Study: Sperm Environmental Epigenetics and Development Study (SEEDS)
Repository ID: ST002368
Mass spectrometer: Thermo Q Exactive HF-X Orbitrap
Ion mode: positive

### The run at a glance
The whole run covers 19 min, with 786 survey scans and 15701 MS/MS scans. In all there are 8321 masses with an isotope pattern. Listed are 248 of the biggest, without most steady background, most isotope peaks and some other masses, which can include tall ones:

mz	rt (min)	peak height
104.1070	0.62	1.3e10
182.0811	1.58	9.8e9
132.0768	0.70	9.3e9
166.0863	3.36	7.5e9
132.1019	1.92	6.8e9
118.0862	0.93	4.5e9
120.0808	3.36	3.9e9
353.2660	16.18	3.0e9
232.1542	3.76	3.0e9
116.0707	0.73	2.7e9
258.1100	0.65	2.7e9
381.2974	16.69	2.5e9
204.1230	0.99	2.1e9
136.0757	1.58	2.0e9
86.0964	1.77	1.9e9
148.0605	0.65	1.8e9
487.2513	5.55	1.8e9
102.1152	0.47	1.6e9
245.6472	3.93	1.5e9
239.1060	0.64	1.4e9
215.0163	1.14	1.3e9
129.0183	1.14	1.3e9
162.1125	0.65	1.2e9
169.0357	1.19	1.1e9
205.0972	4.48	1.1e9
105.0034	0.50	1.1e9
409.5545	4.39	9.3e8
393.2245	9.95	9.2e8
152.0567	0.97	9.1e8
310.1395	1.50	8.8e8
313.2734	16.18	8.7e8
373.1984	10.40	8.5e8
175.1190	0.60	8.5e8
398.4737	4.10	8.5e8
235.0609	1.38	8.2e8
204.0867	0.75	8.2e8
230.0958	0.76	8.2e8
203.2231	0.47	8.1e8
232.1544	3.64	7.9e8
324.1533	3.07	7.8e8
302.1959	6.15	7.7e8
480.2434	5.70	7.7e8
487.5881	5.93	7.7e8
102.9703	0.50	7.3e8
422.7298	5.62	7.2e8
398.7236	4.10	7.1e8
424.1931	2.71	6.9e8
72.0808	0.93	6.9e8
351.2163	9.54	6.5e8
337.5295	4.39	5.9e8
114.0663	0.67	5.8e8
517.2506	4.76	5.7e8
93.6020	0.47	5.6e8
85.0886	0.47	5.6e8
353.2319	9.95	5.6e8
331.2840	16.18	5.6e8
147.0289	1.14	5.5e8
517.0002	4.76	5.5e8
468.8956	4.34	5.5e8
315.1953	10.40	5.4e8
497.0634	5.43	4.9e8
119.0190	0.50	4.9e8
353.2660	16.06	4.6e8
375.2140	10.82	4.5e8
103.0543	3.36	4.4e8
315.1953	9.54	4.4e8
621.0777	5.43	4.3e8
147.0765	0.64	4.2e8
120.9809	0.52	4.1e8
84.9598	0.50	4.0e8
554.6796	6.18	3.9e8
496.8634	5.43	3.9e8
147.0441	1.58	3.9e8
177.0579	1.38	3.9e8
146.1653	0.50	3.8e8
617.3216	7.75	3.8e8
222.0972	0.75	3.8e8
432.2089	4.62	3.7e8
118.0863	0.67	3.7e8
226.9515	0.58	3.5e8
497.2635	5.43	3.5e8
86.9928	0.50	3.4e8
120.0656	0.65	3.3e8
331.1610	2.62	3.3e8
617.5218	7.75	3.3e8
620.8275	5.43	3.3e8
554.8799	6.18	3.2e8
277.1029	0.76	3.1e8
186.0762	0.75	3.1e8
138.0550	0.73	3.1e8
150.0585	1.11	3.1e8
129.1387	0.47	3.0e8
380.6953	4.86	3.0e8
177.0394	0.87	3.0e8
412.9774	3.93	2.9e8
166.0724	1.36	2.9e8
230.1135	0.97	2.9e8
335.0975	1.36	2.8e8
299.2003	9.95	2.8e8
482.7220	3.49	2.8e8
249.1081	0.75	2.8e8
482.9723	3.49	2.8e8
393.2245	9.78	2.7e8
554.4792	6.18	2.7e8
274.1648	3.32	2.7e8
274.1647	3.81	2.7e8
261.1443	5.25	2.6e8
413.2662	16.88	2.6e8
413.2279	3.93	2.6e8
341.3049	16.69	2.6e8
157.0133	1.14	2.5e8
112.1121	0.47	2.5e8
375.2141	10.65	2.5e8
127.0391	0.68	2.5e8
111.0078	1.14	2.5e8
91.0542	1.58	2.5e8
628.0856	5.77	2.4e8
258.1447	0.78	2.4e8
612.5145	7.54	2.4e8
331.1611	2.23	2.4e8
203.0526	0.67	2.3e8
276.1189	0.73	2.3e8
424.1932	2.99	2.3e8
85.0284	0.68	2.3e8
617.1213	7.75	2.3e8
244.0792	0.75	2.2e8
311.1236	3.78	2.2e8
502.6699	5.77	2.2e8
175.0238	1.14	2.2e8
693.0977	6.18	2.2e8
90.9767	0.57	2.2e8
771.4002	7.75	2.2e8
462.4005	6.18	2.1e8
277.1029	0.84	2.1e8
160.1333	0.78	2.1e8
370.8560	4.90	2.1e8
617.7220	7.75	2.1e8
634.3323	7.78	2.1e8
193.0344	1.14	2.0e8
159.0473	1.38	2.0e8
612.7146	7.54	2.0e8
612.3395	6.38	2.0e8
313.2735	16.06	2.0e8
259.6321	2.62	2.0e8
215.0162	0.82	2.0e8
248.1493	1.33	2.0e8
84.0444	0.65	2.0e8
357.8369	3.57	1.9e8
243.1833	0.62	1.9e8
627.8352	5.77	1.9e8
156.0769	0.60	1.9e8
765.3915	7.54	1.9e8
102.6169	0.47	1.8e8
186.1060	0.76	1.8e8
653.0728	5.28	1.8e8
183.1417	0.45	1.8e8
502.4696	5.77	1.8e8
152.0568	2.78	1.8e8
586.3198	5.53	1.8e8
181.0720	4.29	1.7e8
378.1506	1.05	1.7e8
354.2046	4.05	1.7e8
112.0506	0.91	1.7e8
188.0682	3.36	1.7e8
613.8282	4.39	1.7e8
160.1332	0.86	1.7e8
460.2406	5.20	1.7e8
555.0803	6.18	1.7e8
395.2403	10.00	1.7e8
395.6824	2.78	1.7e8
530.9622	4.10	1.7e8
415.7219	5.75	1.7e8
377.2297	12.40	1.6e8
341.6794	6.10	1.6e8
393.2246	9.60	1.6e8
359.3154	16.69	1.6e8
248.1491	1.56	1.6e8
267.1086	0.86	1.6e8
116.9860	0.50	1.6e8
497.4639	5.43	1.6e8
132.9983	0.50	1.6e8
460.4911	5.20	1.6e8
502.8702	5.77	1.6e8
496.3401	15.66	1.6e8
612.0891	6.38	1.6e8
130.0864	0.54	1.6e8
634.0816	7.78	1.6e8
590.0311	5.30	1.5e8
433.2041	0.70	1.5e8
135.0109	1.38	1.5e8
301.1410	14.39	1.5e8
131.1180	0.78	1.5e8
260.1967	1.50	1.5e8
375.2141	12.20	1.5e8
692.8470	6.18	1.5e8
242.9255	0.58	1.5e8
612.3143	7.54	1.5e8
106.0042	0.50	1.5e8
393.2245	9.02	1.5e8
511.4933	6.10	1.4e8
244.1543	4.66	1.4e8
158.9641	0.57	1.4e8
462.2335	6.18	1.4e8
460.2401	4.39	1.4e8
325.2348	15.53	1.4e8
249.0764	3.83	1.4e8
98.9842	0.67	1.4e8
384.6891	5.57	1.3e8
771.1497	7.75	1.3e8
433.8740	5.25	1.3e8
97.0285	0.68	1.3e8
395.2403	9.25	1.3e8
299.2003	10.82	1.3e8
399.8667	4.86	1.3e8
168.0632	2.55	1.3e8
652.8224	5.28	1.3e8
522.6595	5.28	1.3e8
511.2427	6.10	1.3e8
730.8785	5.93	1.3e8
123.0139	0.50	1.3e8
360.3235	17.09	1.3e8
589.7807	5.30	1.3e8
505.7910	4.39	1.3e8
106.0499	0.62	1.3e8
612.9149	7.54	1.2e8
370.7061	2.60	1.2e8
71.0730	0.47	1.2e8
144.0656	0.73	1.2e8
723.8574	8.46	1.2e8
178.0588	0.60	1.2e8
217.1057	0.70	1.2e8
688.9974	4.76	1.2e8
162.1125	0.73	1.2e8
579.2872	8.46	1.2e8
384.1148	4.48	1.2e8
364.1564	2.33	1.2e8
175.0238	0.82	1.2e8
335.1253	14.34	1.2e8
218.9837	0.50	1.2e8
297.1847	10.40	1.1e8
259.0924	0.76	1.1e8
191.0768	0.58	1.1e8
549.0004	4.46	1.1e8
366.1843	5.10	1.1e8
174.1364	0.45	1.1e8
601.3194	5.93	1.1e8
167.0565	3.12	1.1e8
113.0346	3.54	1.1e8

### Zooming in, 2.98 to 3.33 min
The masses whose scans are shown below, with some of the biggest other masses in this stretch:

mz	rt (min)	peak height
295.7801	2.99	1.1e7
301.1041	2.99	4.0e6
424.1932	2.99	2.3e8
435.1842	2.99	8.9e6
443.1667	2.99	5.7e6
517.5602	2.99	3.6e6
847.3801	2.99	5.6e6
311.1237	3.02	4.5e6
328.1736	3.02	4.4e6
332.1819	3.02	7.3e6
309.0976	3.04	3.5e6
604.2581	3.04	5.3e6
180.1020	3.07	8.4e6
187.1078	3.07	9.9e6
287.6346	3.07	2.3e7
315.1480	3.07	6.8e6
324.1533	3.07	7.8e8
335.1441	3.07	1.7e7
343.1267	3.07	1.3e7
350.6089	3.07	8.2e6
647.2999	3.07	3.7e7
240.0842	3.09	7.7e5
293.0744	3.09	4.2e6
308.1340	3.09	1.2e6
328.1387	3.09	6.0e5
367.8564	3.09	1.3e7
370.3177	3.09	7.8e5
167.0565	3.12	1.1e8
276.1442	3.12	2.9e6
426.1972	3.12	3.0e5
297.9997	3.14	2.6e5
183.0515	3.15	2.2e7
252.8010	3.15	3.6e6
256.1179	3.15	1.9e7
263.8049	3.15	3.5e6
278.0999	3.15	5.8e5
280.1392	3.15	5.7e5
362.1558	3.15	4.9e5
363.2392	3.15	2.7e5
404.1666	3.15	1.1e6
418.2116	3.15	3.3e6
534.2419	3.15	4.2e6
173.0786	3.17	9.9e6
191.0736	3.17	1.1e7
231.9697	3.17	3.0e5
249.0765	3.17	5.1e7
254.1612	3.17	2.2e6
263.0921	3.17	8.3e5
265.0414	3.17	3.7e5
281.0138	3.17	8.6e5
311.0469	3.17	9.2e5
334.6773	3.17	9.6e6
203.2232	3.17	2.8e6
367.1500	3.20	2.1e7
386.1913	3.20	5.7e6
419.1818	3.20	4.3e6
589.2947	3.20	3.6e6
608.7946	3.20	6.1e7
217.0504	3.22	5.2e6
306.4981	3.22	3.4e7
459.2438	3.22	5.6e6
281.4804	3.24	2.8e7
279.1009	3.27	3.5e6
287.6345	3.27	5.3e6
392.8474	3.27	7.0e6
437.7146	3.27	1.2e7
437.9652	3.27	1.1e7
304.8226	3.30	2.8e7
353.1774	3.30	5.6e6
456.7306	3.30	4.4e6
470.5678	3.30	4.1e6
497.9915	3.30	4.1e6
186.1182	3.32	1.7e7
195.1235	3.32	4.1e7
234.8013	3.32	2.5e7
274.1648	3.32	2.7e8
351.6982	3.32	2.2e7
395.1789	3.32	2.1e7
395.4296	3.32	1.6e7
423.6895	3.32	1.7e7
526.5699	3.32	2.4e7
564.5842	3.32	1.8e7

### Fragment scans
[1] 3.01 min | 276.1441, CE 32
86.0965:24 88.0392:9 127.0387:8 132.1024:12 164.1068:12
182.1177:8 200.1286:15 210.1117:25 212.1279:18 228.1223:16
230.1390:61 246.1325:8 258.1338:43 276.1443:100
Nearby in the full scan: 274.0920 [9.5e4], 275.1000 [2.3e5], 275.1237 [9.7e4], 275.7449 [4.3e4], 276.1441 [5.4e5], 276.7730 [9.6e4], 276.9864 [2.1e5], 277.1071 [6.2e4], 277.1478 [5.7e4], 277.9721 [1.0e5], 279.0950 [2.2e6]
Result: The ion is C12H22NO6+. Estimated probability 1.00. Likely class: Carboxylic acids and derivatives.
Annotated peaks:
  86.0965 C5H12N+
  88.0392 C3H6NO2+
  127.0387 C6H7O3+
  132.1024 C6H14NO2+
  164.1068 C10H14NO+
  182.1177 C10H16NO2+
  200.1286 C10H18NO3+
  210.1117 C11H16NO3+
  212.1279 C11H18NO3+
  228.1223 C11H18NO4+
  230.1390 C11H20NO4+
  258.1338 C12H20NO5+
  276.1443 precursor

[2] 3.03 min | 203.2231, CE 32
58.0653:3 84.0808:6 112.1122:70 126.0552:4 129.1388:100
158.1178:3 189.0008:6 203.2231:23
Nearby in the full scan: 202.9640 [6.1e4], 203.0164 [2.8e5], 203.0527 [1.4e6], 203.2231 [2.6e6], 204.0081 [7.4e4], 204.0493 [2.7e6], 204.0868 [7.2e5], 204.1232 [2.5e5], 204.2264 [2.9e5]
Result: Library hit: Spermine; C10H26N4; [M+H]+; C(CCCNCCCN)NCCCN.
Annotated peaks:
  58.0653 C3H8N+
  84.0808 C5H10N+
  129.1388 C7H17N2+
  203.2231 precursor

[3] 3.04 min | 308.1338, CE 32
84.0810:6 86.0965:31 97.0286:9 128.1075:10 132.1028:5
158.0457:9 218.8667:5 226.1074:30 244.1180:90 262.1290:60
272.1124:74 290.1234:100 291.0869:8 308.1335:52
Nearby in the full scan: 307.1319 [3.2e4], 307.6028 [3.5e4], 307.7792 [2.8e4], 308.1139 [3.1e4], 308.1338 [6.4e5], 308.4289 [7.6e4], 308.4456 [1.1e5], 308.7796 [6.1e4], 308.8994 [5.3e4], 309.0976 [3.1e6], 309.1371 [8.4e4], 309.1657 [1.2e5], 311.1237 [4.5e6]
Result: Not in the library, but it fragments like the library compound (CC(C)(C)C(N)C(=O)OCC(=O)C(O)C(O)C(O)CO) offset by +13.9793 = +O -H2. Ion C12H22NO8+, neutral C12H21NO8. The formula is firmer than the structure.
Annotated peaks:
  84.0810 C5H10N+
  86.0965 C5H12N+
  97.0286 C5H5O2+
  128.1075 C7H14NO+
  132.1028 C6H14NO2+
  226.1074 C11H16NO4+
  244.1180 C11H18NO5+
  262.1290 C11H20NO6+
  272.1124 C12H18NO6+
  290.1234 C12H20NO7+
  308.1335 precursor

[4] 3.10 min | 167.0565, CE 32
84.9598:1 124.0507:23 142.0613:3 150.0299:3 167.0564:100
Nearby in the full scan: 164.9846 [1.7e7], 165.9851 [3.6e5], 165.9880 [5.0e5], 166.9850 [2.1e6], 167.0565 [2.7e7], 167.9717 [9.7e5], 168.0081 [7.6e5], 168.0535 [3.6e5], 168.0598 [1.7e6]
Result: Ion C6H7N4O2+, likely [M+H]+ of C6H6N4O2; structure open. Estimated probability 0.95.
Annotated peaks:
  124.0507 C5H6N3O+
  150.0299 C6H4N3O2+
  167.0564 precursor
Ranked candidates for C6H6N4O2 [M+H]+:
  7-methylxanthine, Cn1cnc2nc(O)nc(O)c21: 0.25
  8-Methylxanthine, Cc1nc2[nH]c(=O)[nH]c(=O)c2[nH]1: 0.09
  9-Methylxanthine, Cn1cnc2c(=O)[nH]c(=O)[nH]c21: 0.05
  5-amino-3-methylimidazo[4,5-d][1,3]oxazin-7-one, Cn1cnc2c(=O)oc(N)nc21: 0.03
  none of these: 0.58

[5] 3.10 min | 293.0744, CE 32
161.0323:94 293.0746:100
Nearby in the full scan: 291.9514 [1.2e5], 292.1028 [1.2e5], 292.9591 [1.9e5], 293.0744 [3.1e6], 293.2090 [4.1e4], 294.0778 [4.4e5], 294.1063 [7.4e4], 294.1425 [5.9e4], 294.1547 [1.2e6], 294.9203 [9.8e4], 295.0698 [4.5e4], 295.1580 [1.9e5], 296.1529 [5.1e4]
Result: Ion C11H14N2NaO6+, likely [M+Na]+ of C11H14N2O6; structure open. Another ion of the same compound would help confirm this. Estimated probability 0.80.
Annotated peaks:
  161.0323 C6H6N2NaO2+
  293.0746 precursor

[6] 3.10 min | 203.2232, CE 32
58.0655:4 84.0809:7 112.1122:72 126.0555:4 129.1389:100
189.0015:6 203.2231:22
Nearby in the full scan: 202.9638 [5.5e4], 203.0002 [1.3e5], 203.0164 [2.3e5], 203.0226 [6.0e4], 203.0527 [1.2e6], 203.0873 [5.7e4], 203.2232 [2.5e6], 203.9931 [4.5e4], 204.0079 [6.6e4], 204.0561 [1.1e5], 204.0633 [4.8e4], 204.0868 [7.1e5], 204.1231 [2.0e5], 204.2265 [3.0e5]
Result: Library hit: Spermine; C10H26N4; [M+H]+; NCCCNCCCCNCCCN.
Annotated peaks:
  58.0655 C3H8N+
  84.0809 C5H10N+
  129.1389 C7H17N2+
  203.2231 precursor

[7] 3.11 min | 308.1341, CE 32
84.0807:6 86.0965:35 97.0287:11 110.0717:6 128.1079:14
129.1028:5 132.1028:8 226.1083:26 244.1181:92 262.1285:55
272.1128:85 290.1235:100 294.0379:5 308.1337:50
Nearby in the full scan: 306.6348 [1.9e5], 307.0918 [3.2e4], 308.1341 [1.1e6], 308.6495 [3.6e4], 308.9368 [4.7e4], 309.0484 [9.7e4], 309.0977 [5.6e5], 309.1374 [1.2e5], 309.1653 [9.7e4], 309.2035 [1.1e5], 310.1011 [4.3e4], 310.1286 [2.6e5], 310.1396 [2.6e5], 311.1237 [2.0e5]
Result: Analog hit: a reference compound | CC(C)CC(NC(C=O)C(O)C(O)C(O)CO)C(=O)O | [M+H]+ | delta +13.9793 | +O -H2. Ion C12H22NO8+, neutral C12H21NO8. Treat the relationship as a lead only.
Annotated peaks:
  86.0965 C5H12N+
  97.0287 C5H5O2+
  128.1079 C7H14NO+
  132.1028 C6H14NO2+
  226.1083 C11H16NO4+
  244.1181 C11H18NO5+
  262.1285 C11H20NO6+
  272.1128 C12H18NO6+
  290.1235 C12H20NO7+
  308.1337 precursor

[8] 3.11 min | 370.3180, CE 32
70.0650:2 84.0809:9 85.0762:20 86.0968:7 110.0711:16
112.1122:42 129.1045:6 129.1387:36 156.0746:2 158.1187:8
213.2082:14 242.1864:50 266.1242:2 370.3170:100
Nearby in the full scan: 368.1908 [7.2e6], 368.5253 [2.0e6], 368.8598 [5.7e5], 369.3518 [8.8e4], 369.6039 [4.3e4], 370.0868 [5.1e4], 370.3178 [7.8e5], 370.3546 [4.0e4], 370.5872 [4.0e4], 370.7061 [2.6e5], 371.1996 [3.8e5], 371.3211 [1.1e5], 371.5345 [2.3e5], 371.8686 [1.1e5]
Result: Ranked ion formulas (unconfirmed): C19H40N5O2+ 0.79. The first would be C19H39N5O2 as [M+H]+. Assuming C19H40N5O2+: fragments: 242.1864 C12H24N3O2+, 213.2082 C11H25N4+, 158.1187 C8H16NO2+, 129.1387 C7H17N2+, 112.1122 C7H14N+, 110.0711 C5H8N3+, 86.0968 C5H12N+, 85.0762 C4H9N2+, 84.0809 C5H10N+, 70.0650 C4H8N+. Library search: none.

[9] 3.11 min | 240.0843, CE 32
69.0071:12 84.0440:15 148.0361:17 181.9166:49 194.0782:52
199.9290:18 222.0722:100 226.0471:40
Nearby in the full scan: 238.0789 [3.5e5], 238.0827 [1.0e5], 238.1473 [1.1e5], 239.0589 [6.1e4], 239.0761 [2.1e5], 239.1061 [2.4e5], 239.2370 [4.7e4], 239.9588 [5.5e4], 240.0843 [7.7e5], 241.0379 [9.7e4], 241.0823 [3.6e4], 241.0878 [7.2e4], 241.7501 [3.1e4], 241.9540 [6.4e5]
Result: Mass differences fit CH2O2 to 194.0782. Low-mass fragments fit 84.0440 C4H6NO+. Often a marker: 84.0440 (glutamate or glutamine fragment); isomers are possible. Formula: undetermined. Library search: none.

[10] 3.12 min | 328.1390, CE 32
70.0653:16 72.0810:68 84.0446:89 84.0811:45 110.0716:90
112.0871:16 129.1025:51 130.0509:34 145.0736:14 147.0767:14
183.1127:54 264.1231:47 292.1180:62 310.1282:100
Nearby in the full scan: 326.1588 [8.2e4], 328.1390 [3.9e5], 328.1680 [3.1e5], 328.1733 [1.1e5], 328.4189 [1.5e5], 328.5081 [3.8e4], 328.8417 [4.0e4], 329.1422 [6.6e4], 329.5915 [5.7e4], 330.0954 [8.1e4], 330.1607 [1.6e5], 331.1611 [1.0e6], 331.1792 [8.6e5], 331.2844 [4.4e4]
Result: Ion C15H22NO7+, likely [M+H]+ of C15H21NO7; structure open. A better scan would help confirm this. Estimated probability 0.88. The spectrum may be mixed.
Annotated peaks:
  70.0653 C4H8N+
  72.0810 C4H10N+
  84.0446 C4H6NO+
  84.0811 C5H10N+
  130.0509 C5H8NO3+
  264.1231 C14H18NO4+
  292.1180 C15H18NO5+
  310.1282 C15H20NO6+

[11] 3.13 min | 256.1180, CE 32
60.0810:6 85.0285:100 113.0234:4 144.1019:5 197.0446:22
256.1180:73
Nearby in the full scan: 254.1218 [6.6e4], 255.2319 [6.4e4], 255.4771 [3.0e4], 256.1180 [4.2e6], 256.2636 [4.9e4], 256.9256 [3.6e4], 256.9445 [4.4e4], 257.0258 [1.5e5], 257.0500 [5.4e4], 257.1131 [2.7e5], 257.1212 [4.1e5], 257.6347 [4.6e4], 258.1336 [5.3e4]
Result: The ion is C12H18NO5+. Estimated probability 0.99.
Annotated peaks:
  60.0810 C3H10N+
  85.0285 C4H5O2+
  113.0234 C5H5O3+
  144.1019 C7H14NO2+
  197.0446 C9H9O5+
  256.1180 precursor

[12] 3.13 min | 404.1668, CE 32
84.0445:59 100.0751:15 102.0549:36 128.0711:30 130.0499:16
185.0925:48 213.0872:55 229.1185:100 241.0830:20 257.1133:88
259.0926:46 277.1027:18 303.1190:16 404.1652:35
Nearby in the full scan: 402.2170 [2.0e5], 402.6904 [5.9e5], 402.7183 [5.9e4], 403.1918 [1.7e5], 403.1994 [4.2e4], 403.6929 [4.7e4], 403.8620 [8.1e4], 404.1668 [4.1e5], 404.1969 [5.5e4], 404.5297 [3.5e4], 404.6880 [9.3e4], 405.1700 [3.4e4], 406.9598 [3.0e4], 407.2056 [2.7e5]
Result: Ion C16H26N3O9+, likely [M+H]+ of C16H25N3O9; structure open. Estimated probability 0.77.
Annotated peaks:
  84.0445 C4H6NO+
  100.0751 C5H10NO+
  102.0549 C4H8NO2+
  128.0711 C6H10NO2+
  130.0499 C5H8NO3+
  185.0925 C8H13N2O3+
  213.0872 C9H13N2O4+
  229.1185 C10H17N2O4+
  241.0830 C10H13N2O5+
  257.1133 C11H17N2O5+
  259.0926 C10H15N2O6+
  277.1027 C10H17N2O7+
  303.1190 C12H19N2O7+
  404.1652 precursor

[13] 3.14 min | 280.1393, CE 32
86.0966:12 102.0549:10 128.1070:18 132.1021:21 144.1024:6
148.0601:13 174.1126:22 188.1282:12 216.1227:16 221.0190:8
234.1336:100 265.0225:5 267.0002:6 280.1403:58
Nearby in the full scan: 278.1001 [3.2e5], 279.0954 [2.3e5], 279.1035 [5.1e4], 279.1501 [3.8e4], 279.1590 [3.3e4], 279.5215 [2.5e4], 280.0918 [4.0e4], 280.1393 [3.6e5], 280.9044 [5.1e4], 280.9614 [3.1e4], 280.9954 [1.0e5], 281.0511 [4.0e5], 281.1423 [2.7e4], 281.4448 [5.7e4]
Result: Ion C11H22NO7+, likely [M+H]+ of C11H21NO7; structure open. Estimated probability 0.99. Likely class: Carboxylic acids and derivatives.
Annotated peaks:
  86.0966 C5H12N+
  102.0549 C4H8NO2+
  128.1070 C7H14NO+
  132.1021 C6H14NO2+
  144.1024 C7H14NO2+
  148.0601 C5H10NO4+
  174.1126 C8H16NO3+
  188.1282 C9H18NO3+
  216.1227 C10H18NO4+
  234.1336 C10H20NO5+
  280.1403 precursor

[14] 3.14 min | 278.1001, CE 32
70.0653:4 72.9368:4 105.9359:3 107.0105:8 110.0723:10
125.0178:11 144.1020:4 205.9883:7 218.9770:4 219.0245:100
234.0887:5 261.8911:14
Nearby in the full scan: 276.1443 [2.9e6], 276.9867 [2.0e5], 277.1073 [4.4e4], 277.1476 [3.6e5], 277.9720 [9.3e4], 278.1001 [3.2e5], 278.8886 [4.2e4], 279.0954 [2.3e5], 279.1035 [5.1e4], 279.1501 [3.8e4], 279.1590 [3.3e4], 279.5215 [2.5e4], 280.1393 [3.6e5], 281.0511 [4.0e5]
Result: The ion is C12H17NNaO5+. Another ion of the same compound would help confirm this.

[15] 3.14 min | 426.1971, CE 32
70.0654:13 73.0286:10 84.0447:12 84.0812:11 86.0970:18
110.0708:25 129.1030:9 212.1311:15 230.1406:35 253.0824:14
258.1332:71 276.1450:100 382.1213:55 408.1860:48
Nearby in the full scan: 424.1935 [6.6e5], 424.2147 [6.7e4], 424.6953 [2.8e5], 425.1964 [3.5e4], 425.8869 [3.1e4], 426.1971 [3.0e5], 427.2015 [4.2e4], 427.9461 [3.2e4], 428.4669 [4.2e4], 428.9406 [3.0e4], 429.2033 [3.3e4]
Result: Ion C17H32NO11+, likely [M+H]+ of C17H31NO11; structure open. Estimated probability 0.95.
Annotated peaks:
  70.0654 C4H8N+
  73.0286 C3H5O2+
  84.0447 C4H6NO+
  84.0812 C5H10N+
  86.0970 C5H12N+
  258.1332 C12H20NO5+
  276.1450 C12H22NO6+
  408.1860 C17H30NO10+

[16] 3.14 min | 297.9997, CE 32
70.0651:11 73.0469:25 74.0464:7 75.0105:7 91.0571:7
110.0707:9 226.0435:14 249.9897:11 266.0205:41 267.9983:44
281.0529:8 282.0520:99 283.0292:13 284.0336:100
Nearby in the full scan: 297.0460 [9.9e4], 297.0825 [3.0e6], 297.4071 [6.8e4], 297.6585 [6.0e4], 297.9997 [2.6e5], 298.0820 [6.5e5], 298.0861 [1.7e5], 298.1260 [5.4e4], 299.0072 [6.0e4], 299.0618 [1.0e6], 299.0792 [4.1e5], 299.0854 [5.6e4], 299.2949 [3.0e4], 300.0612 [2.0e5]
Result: Low-mass fragments fit 70.0651 C4H8N+. Formula: undetermined. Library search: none. The spectrum may be mixed.

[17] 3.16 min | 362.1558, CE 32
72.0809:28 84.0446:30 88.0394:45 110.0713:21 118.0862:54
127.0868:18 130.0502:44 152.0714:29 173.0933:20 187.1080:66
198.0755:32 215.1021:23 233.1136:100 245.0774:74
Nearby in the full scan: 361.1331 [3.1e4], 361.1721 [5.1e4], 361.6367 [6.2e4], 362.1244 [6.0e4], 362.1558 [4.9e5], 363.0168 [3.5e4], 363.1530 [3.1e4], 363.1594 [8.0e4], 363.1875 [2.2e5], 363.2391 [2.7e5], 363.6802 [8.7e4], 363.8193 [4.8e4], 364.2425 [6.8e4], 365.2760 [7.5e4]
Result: Ion C14H24N3O8+, likely [M+H]+ of C14H23N3O8; structure open. Estimated probability 1.00. Likely class: Carboxylic acids and derivatives.
Annotated peaks:
  72.0809 C4H10N+
  84.0446 C4H6NO+
  88.0394 C3H6NO2+
  110.0713 C5H8N3+
  118.0862 C5H12NO2+
  127.0868 C6H11N2O+
  130.0502 C5H8NO3+
  152.0714 C8H10NO2+
  187.1080 C8H15N2O3+
  198.0755 C9H12NO4+
  215.1021 C9H15N2O4+
  233.1136 C9H17N2O5+
  245.0774 C9H13N2O6+
Ranked candidates for C14H23N3O8 [M+H]+:
  CC(C)C(NC(=O)C(CC(=O)O)NC(=O)CCC(N)C(=O)O)C(=O)O (in silico): 0.11
  none of these: 0.89

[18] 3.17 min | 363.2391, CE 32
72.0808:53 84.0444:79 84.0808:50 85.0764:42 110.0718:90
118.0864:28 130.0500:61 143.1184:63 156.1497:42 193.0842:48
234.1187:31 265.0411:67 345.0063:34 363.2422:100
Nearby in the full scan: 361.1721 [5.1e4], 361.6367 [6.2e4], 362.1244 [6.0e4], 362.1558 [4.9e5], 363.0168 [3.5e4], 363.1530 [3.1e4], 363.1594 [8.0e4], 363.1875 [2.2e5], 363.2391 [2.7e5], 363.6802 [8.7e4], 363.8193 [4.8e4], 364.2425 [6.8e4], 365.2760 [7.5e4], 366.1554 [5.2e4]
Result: Low-mass fragments fit 156.1497 C8H18N3+, 143.1184 C7H15N2O+, 130.0500 C5H8NO3+, 118.0864 C5H12NO2+, 85.0764 C4H9N2+, 84.0808 C5H10N+, 84.0444 C4H6NO+, 72.0808 C4H10N+. Often a marker: 84.0808 (lysine or pipecolate immonium), 84.0444 (glutamate or glutamine fragment); isomers are possible. Formula: undetermined. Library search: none. The spectrum may be mixed.

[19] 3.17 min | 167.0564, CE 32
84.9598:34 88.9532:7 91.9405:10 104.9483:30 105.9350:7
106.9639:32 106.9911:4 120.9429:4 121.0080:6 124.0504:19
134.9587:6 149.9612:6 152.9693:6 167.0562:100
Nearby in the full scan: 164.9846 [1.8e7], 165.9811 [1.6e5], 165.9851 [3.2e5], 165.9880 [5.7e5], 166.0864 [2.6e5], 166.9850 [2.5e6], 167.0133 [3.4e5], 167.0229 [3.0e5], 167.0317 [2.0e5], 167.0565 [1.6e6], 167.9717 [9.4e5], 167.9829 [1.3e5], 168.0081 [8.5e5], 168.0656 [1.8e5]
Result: Reads as inorganic or metal-containing ion. Estimated probability 0.80. The spectrum may be mixed.

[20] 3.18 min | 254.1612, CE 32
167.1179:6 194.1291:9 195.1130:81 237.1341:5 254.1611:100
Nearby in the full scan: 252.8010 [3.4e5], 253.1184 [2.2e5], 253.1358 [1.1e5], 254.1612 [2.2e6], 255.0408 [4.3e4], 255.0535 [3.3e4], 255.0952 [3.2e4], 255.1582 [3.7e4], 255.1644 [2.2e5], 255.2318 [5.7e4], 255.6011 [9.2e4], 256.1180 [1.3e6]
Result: Tentatively Verpacamide A, NC(N)=NCCCC1NC(=O)C2CCCN2C1=O or a related isomer (C11H19N5O2, [M+H]+). Estimated probability 0.60. Likely class: Carboxylic acids and derivatives.
Annotated peaks:
  167.1179 C9H15N2O+
  194.1291 C10H16N3O+
  195.1130 C10H15N2O2+
  237.1341 C11H17N4O2+
  254.1611 precursor

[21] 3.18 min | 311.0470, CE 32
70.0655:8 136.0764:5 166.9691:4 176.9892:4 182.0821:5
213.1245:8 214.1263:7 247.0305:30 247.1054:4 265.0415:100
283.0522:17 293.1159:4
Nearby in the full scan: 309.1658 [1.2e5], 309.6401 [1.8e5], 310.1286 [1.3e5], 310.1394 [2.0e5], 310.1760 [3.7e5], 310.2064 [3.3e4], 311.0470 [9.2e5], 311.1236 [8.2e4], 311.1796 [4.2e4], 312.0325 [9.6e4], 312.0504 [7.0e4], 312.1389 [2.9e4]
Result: Mass differences fit CO to 283.0522, CH2O2 to 265.0415, CH2O2 + H2O to 247.0305. Low-mass fragments fit 136.0764 C8H10NO+, 70.0655 C4H8N+. Formula: undetermined. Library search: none.

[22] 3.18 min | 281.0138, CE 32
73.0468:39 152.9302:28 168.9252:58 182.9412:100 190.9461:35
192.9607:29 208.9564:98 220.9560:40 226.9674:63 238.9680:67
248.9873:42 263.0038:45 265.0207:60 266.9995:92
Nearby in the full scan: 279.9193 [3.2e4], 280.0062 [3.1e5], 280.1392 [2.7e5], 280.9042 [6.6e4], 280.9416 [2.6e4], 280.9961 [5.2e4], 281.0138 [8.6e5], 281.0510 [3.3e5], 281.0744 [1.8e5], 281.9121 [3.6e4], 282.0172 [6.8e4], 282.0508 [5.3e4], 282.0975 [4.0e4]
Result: Reads as inorganic or metal-containing ion. Estimated probability 0.80.

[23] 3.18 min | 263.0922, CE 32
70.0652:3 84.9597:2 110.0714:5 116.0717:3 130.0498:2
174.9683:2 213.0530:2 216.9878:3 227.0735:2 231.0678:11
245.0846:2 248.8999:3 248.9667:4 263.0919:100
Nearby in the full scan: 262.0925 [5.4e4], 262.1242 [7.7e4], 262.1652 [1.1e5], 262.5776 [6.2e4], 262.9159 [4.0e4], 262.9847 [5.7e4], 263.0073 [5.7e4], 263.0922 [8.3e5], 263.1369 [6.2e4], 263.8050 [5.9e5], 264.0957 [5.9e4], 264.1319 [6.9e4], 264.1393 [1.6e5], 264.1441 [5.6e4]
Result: Low-mass fragments fit 130.0498 C5H8NO3+, 110.0714 C5H8N3+, 70.0652 C4H8N+. Often a marker: 110.0714 (histidine immonium), 70.0652 (proline immonium); isomers are possible. Formula: undetermined. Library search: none. The spectrum may be mixed.

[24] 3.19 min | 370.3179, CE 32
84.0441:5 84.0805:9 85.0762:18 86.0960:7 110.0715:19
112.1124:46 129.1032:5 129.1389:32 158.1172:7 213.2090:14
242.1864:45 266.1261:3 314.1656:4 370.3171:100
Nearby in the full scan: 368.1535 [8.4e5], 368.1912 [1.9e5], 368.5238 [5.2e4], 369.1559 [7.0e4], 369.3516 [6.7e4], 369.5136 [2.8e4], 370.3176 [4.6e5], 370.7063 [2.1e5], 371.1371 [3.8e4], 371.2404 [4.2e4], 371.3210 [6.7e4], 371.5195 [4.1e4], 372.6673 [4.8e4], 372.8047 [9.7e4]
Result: Ranked ion formulas (unconfirmed): C19H40N5O2+ 0.55. The first would be C19H39N5O2 as [M+H]+. Assuming C19H40N5O2+: assigned ions: 242.1864 C12H24N3O2+, 158.1172 C8H16NO2+, 129.1389 C7H17N2+, 129.1032 C6H13N2O+, 112.1124 C7H14N+, 110.0715 C5H8N3+, 86.0960 C5H12N+, 85.0762 C4H9N2+, 84.0805 C5H10N+, 84.0441 C4H6NO+. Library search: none.

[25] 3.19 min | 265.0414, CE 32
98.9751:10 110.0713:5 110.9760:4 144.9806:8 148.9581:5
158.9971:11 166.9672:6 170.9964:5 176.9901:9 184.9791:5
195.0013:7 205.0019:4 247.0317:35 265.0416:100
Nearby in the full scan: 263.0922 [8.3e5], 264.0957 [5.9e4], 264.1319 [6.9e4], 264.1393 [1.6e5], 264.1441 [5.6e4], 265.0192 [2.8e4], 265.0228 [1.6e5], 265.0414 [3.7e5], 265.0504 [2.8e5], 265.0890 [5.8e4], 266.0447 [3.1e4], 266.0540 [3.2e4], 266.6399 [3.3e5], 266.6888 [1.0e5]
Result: Reads as metal adduct ion. Estimated probability 0.65. The spectrum may be mixed.

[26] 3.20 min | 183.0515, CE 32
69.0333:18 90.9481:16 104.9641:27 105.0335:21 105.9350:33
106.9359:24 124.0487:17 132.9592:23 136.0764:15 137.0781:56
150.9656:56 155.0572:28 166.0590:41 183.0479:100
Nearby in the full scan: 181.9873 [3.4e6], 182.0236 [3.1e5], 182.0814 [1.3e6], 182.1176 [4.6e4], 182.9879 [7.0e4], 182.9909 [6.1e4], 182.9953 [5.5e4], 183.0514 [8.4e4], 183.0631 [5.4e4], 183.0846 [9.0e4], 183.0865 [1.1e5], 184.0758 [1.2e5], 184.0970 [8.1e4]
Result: Mass differences fit CO to 155.0572. Formula: undetermined. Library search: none. The spectrum may be mixed.

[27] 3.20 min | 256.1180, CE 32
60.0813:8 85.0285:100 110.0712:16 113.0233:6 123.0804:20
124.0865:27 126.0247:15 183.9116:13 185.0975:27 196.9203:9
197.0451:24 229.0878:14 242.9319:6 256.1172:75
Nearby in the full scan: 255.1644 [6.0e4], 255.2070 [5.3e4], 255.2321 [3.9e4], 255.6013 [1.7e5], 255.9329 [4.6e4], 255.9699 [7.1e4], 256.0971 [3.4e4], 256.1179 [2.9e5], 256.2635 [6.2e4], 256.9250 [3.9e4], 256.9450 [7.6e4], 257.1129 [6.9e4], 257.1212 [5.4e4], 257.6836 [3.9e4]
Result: Best ion formula, uncertain: C12H18NO5+. Estimated probability 0.78. The spectrum may be mixed.
Annotated peaks:
  60.0813 C3H10N+
  85.0285 C4H5O2+
  113.0233 C5H5O3+
  123.0804 C8H11O+
  197.0451 C9H9O5+
  256.1172 precursor

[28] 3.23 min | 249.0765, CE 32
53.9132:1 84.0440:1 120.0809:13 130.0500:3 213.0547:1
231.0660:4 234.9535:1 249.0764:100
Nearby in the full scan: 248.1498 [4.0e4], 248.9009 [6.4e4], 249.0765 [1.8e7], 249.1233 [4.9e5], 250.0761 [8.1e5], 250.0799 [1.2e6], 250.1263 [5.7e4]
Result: Mass differences fit H2O to 231.0660. Low-mass fragments fit 130.0500 C5H8NO3+, 84.0440 C4H6NO+. Formula: undetermined. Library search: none.

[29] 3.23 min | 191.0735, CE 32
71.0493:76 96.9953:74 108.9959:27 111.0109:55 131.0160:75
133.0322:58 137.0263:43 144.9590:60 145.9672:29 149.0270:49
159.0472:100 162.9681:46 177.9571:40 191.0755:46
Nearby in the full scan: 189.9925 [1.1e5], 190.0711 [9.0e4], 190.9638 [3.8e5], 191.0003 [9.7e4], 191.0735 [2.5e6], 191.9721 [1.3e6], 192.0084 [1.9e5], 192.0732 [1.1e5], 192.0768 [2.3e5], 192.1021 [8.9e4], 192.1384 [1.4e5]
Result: Mass differences fit CH4O to 159.0472, C3H6 to 149.0270. Ranked ion formulas (unconfirmed): C8H15O3S+ 0.93. Assuming C8H15O3S+: assigned ions: 159.0472 C7H11O2S+, 149.0270 C5H9O3S+, 137.0263 C4H9O3S+, 133.0322 C5H9O2S+, 131.0160 C5H7O2S+, 111.0109 C2H7O3S+, 108.9959 C2H5O3S+, 96.9953 CH5O3S+, 71.0493 C4H7O+. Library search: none.

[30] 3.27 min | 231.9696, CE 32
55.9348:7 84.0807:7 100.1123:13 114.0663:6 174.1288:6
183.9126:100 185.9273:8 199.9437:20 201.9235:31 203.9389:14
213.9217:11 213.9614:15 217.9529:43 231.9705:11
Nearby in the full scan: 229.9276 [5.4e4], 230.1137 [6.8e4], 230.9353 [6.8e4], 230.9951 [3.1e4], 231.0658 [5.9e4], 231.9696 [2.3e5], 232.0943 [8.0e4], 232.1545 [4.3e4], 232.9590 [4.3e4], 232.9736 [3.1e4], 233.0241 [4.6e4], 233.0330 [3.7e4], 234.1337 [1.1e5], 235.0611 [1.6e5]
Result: Reads as inorganic or metal-containing ion. Estimated probability 0.80.

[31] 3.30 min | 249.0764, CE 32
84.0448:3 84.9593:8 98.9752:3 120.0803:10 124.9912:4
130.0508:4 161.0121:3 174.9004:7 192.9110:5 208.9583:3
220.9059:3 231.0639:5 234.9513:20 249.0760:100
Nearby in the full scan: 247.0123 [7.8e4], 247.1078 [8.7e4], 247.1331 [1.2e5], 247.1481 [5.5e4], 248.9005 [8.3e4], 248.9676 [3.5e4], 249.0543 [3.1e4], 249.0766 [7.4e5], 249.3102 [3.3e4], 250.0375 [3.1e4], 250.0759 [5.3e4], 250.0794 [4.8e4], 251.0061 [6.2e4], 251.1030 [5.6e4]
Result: Low-mass fragments fit 120.0803 C8H10N+, 84.0448 C4H6NO+. Often a marker: 120.0803 (phenylalanine immonium); isomers are possible. Formula: undetermined. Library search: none.

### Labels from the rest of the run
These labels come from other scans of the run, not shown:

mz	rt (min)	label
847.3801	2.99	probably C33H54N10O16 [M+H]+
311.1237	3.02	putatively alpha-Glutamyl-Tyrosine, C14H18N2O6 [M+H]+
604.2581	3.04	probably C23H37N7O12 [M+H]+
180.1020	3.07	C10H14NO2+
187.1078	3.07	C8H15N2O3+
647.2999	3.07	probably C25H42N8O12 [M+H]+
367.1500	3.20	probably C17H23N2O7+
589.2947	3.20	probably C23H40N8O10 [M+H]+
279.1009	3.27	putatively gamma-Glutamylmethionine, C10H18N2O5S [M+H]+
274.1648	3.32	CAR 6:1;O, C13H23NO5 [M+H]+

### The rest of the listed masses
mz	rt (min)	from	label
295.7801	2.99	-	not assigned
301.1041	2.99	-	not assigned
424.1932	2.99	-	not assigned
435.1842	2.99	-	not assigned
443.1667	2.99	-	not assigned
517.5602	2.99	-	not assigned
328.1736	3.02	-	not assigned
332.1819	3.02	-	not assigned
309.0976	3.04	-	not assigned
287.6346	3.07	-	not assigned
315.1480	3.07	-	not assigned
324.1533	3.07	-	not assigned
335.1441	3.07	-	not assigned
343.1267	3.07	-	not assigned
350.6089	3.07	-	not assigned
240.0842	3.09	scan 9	not assigned
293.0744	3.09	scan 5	probably C11H14N2O6 [M+Na]+
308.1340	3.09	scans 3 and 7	probably C12H21NO8 [M+H]+
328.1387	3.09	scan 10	probably C15H21NO7 [M+H]+ (the spectrum may be mixed)
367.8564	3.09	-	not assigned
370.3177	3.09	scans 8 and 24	not assigned
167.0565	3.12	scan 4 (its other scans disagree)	probably C6H6N4O2 [M+H]+
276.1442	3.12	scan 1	C12H22NO6+
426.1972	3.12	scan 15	probably C17H31NO11 [M+H]+
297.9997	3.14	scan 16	not assigned
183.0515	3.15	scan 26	not assigned
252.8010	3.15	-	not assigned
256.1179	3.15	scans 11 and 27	C12H18NO5+
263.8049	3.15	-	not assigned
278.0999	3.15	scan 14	probably C12H17NNaO5+
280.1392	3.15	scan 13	probably C11H21NO7 [M+H]+
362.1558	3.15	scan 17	probably C14H23N3O8 [M+H]+
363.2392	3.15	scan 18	not assigned
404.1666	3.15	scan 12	probably C16H25N3O9 [M+H]+
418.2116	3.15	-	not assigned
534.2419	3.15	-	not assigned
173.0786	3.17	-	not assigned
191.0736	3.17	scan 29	not assigned
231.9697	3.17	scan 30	probably an inorganic or metal-containing ion
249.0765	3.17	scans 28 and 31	not assigned
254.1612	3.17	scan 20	tentatively Verpacamide A or an isomer, C11H19N5O2 [M+H]+
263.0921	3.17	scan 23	not assigned
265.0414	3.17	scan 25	probably a metal adduct ion
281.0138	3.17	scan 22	probably an inorganic or metal-containing ion
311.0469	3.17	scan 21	not assigned
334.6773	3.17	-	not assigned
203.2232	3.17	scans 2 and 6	putatively Spermine, C10H26N4 [M+H]+
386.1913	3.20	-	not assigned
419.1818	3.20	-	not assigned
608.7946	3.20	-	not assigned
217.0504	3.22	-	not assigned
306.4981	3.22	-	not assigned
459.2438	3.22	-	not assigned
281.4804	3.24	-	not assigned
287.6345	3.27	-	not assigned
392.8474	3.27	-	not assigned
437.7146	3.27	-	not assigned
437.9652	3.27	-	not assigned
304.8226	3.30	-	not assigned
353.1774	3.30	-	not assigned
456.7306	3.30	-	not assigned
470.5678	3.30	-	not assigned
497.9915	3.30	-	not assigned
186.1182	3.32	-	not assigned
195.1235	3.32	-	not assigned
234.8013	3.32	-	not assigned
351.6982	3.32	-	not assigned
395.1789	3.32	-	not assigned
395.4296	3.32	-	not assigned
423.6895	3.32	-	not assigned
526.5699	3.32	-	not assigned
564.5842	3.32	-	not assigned